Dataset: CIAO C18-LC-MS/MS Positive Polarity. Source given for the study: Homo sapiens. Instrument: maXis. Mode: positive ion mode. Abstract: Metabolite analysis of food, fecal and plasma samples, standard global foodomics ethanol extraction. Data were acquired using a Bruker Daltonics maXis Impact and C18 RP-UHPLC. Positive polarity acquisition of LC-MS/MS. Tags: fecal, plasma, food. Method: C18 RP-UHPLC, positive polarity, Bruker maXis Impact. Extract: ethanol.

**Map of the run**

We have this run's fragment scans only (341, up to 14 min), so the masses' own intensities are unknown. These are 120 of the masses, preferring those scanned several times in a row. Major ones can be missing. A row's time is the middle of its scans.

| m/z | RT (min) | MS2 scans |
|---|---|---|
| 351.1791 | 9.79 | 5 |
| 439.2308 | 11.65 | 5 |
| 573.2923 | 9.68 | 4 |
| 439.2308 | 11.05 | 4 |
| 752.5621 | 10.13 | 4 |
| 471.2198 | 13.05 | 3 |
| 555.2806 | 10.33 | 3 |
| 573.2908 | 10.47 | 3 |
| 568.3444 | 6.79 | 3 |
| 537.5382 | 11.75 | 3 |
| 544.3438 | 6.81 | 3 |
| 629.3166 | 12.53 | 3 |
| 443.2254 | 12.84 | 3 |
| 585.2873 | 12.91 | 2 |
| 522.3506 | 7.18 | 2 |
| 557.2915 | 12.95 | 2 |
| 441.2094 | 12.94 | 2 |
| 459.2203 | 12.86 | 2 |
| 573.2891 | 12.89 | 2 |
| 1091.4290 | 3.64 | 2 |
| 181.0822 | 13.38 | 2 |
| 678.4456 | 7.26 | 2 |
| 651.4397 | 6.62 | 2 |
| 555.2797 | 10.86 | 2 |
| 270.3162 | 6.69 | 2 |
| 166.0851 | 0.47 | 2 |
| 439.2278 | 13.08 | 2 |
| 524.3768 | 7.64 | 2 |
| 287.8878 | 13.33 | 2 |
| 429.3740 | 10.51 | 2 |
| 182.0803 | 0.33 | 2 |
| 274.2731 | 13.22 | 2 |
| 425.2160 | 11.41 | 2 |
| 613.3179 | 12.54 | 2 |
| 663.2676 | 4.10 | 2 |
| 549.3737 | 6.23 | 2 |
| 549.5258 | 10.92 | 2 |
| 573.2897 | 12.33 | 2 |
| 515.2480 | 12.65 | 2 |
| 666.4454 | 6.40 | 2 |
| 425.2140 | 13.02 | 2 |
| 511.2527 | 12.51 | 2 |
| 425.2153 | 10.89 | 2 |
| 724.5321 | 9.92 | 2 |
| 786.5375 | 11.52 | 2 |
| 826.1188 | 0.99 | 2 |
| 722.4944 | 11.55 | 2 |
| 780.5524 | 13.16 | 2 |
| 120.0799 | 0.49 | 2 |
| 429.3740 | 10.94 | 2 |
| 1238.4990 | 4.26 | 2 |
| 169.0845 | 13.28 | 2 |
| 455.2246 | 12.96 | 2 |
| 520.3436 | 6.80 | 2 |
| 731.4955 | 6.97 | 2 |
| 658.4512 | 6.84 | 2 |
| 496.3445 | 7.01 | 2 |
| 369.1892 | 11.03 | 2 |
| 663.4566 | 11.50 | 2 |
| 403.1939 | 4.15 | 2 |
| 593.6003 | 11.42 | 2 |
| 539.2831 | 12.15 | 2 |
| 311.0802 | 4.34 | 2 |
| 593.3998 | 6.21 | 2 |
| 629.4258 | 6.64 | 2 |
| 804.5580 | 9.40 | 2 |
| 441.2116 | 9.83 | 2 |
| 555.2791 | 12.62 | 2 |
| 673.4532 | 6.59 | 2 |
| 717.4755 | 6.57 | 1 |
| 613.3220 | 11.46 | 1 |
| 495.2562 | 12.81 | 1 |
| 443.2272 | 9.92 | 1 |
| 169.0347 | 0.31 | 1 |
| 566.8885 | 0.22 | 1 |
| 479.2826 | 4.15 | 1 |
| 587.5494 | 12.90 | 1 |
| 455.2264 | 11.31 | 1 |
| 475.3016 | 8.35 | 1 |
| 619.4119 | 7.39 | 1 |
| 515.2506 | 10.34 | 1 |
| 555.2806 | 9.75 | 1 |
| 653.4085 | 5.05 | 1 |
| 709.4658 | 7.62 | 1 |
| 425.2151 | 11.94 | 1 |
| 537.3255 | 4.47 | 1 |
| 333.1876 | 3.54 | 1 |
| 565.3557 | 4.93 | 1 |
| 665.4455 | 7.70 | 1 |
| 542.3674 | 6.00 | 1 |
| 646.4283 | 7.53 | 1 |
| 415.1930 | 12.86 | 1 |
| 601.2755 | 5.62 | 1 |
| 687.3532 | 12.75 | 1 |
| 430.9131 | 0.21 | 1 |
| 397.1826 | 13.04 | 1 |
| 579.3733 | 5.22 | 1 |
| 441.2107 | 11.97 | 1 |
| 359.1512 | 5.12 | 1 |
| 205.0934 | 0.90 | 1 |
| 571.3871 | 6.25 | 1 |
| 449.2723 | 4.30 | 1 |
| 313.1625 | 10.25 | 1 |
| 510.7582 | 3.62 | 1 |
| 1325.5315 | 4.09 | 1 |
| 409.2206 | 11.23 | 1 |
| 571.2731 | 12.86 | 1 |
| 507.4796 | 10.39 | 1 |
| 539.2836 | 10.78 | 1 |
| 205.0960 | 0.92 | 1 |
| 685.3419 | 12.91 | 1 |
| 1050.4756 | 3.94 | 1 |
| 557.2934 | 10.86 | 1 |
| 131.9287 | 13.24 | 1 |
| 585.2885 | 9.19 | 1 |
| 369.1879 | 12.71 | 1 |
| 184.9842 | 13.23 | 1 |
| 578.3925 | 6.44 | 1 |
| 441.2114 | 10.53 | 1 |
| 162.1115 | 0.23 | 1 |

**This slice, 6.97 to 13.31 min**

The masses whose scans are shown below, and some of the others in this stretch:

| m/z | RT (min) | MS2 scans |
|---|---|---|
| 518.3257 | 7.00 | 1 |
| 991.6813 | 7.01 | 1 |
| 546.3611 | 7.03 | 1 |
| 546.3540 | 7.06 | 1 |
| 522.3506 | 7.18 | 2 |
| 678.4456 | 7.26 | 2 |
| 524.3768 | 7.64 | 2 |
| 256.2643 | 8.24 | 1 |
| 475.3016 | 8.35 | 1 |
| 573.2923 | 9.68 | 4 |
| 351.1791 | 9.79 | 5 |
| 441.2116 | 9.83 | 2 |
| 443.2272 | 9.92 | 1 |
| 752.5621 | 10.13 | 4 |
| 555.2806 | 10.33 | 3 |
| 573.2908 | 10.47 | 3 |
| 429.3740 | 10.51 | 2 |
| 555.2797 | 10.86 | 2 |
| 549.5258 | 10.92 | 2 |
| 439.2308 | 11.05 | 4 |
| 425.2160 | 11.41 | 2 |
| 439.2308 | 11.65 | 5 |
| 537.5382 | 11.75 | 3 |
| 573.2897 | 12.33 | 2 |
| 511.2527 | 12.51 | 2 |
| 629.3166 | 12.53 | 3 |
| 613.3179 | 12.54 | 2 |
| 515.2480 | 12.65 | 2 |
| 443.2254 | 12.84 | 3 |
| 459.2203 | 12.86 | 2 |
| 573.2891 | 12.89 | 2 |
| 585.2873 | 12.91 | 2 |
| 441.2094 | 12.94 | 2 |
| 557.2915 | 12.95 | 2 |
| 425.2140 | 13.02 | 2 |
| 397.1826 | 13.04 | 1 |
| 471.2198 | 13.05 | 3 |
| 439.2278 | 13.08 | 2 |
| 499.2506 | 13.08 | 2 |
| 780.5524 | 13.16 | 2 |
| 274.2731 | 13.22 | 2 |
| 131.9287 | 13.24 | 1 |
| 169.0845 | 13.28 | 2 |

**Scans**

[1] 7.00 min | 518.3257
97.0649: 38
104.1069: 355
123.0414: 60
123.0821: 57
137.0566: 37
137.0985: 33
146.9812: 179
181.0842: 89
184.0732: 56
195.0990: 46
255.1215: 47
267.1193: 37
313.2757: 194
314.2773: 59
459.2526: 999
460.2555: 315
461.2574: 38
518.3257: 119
The ion is C24H50NNaO7P+.

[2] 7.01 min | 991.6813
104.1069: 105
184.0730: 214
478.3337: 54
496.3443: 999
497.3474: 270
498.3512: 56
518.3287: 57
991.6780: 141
Best ion formula, uncertain: C48H101N2O14P2+. This scan alone may not settle the call.
Fragment ions:
m/z 104.1069 C5H14NO+
m/z 991.6780 C48H101N2O14P2+ (precursor)

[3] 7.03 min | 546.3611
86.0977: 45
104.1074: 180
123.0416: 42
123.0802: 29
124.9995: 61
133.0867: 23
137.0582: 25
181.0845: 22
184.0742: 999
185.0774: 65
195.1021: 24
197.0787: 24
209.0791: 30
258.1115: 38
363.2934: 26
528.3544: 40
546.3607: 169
A weak lead: LPC 20:3, C28H52NO7P, [M+H]+.
Fragment ions:
m/z 86.0977 C5H12N+
m/z 104.1074 C5H14NO+
m/z 124.9995 C2H6O4P+

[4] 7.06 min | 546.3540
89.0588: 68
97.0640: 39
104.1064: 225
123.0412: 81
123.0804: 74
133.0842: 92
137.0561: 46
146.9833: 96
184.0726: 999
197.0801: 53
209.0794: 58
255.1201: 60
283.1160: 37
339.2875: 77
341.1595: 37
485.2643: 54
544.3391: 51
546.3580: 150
Probably LPC 20:3, C28H52NO7P, as [M+H]+.
Fragment ions:
m/z 104.1064 C5H14NO+
m/z 146.9833 C4H4O4P+
m/z 184.0726 C5H15NO4P+
m/z 339.2875 C21H39O3+
m/z 546.3580 C28H53NO7P+ (precursor)

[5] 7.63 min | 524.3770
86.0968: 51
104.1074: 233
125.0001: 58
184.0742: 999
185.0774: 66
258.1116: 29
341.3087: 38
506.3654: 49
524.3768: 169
The ion is C26H55NO7P+. Class: Glycerophospholipids. This scan alone may not settle the call.
Fragment ions:
m/z 86.0968 C5H12N+
m/z 104.1074 C5H14NO+
m/z 125.0001 C2H6O4P+

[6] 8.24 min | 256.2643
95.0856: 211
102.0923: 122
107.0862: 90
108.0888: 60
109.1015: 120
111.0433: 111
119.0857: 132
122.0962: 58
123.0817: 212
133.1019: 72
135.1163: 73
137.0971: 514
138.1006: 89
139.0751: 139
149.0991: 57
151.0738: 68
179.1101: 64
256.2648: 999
The ion is C16H34NO+.

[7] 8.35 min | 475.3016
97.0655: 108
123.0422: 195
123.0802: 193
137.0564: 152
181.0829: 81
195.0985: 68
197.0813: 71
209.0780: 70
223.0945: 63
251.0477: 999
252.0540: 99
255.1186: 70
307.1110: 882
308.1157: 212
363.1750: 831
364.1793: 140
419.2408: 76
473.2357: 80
Best ion formula, uncertain: C28H44O4P+.

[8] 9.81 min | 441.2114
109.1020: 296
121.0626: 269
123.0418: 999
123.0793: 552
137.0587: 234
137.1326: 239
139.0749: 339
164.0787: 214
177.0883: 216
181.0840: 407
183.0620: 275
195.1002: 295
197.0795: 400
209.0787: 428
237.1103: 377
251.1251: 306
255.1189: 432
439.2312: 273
Best ion formula, uncertain: C20H34NaO9+. This scan alone may not settle the call.
Fragment ions:
m/z 109.1020 C8H13+
m/z 137.1326 C10H17+
m/z 139.0749 C8H11O2+

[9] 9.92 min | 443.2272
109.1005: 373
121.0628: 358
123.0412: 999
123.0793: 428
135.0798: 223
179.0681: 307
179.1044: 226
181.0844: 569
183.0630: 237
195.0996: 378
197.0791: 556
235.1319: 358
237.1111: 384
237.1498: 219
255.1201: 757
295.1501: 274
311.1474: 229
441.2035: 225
Best ion formula, uncertain: C20H36NaO9+. This scan alone may not settle the call.
Fragment ions:
m/z 109.1005 C8H13+
m/z 135.0798 C9H11O+
m/z 237.1498 C14H21O3+
m/z 311.1474 C14H24NaO6+ (loss of C6H12O3)

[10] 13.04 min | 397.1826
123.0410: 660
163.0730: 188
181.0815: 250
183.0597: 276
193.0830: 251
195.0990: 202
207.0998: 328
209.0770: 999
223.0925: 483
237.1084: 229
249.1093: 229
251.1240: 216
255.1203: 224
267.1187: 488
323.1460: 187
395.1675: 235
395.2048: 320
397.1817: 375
Likely formula C18H30O8 ([M+Na]+, ion C18H30NaO8+). This scan alone may not settle the call.
Fragment ions:
m/z 249.1093 C12H18NaO4+ (loss of C6H12O4)
m/z 251.1240 C12H20NaO4+ (loss of C6H10O4)
m/z 397.1817 C18H30NaO8+ (precursor)

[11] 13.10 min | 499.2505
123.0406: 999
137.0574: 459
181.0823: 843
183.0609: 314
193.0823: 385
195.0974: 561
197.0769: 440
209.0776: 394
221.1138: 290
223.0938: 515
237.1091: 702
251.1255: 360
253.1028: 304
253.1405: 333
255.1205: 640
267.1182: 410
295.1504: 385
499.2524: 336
Best ion formula, uncertain: C23H40NaO10+. This scan alone may not settle the call.

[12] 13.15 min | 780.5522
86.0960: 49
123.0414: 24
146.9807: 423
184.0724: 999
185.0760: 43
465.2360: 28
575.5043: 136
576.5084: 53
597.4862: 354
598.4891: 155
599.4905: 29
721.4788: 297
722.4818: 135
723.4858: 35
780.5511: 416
Best ion formula, uncertain: C42H80NNaO8P+. Class: Glycerophospholipids.
Fragment ions:
m/z 86.0960 C5H12N+
m/z 146.9807 C2H5NaO4P+
m/z 721.4788 C39H71NaO8P+ (loss of C3H9N)
m/z 780.5511 C42H80NNaO8P+ (precursor)

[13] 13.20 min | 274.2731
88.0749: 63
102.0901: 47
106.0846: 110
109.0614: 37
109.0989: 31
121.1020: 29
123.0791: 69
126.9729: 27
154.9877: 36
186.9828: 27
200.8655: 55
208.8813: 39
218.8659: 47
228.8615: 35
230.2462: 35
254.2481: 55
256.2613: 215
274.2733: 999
Best ion formula, uncertain: C16H36NO2+.

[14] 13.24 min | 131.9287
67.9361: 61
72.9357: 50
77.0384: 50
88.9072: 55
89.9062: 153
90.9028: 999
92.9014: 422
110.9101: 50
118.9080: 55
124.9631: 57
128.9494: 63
Likely inorganic or metal-containing ion.

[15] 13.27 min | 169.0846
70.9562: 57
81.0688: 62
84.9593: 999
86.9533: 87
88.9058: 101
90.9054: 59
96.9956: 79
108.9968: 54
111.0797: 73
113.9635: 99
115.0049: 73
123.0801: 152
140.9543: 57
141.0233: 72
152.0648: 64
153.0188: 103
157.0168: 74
Best ion formula, uncertain: C9H13O3+. This scan alone may not settle the call. Much of the strong signal is not assigned to this ion.

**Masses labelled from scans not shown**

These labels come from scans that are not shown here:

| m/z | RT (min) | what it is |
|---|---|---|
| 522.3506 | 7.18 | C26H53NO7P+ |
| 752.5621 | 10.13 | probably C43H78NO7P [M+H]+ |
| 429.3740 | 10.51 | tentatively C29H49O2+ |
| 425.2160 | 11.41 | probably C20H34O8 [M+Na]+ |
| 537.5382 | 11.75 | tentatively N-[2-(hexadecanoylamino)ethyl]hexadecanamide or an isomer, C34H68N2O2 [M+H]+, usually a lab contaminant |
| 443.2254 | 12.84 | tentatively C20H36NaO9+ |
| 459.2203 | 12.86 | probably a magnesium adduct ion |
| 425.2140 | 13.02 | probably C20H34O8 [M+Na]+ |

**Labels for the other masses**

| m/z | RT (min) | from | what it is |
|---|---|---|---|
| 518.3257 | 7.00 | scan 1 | probably C24H50NNaO7P+ |
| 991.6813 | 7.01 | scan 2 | tentatively C48H101N2O14P2+ |
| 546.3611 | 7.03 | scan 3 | tentatively LPC 20:3, C28H52NO7P [M+H]+ |
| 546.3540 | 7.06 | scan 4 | likely LPC 20:3, C28H52NO7P [M+H]+ |
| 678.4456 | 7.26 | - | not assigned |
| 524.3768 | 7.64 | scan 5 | probably C26H55NO7P+ |
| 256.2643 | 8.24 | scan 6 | probably C16H34NO+ |
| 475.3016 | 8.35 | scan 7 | tentatively C28H44O4P+ |
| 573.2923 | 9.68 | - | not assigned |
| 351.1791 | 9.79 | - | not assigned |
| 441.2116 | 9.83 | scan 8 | tentatively C20H34NaO9+ |
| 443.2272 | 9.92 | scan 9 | tentatively C20H36NaO9+ |
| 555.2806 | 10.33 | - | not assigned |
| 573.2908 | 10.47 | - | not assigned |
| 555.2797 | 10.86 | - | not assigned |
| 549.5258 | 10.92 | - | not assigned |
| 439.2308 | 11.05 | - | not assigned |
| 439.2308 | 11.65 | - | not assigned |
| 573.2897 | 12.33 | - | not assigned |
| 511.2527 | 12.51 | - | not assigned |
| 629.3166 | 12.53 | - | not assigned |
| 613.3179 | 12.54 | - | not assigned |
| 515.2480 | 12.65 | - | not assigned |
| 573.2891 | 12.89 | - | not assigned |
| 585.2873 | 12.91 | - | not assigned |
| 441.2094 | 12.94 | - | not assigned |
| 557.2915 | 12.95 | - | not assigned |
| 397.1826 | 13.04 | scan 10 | probably C18H30O8 [M+Na]+ |
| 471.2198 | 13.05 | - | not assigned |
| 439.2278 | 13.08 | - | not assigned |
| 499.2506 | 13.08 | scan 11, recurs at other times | tentatively C23H40NaO10+ (perhaps background, or a peak's tail) |
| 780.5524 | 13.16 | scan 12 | tentatively C42H80NNaO8P+ |
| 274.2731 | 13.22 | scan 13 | tentatively C16H36NO2+ |
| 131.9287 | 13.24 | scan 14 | probably an inorganic or metal-containing ion |
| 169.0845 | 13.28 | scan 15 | tentatively C9H13O3+ (the spectrum may be mixed) |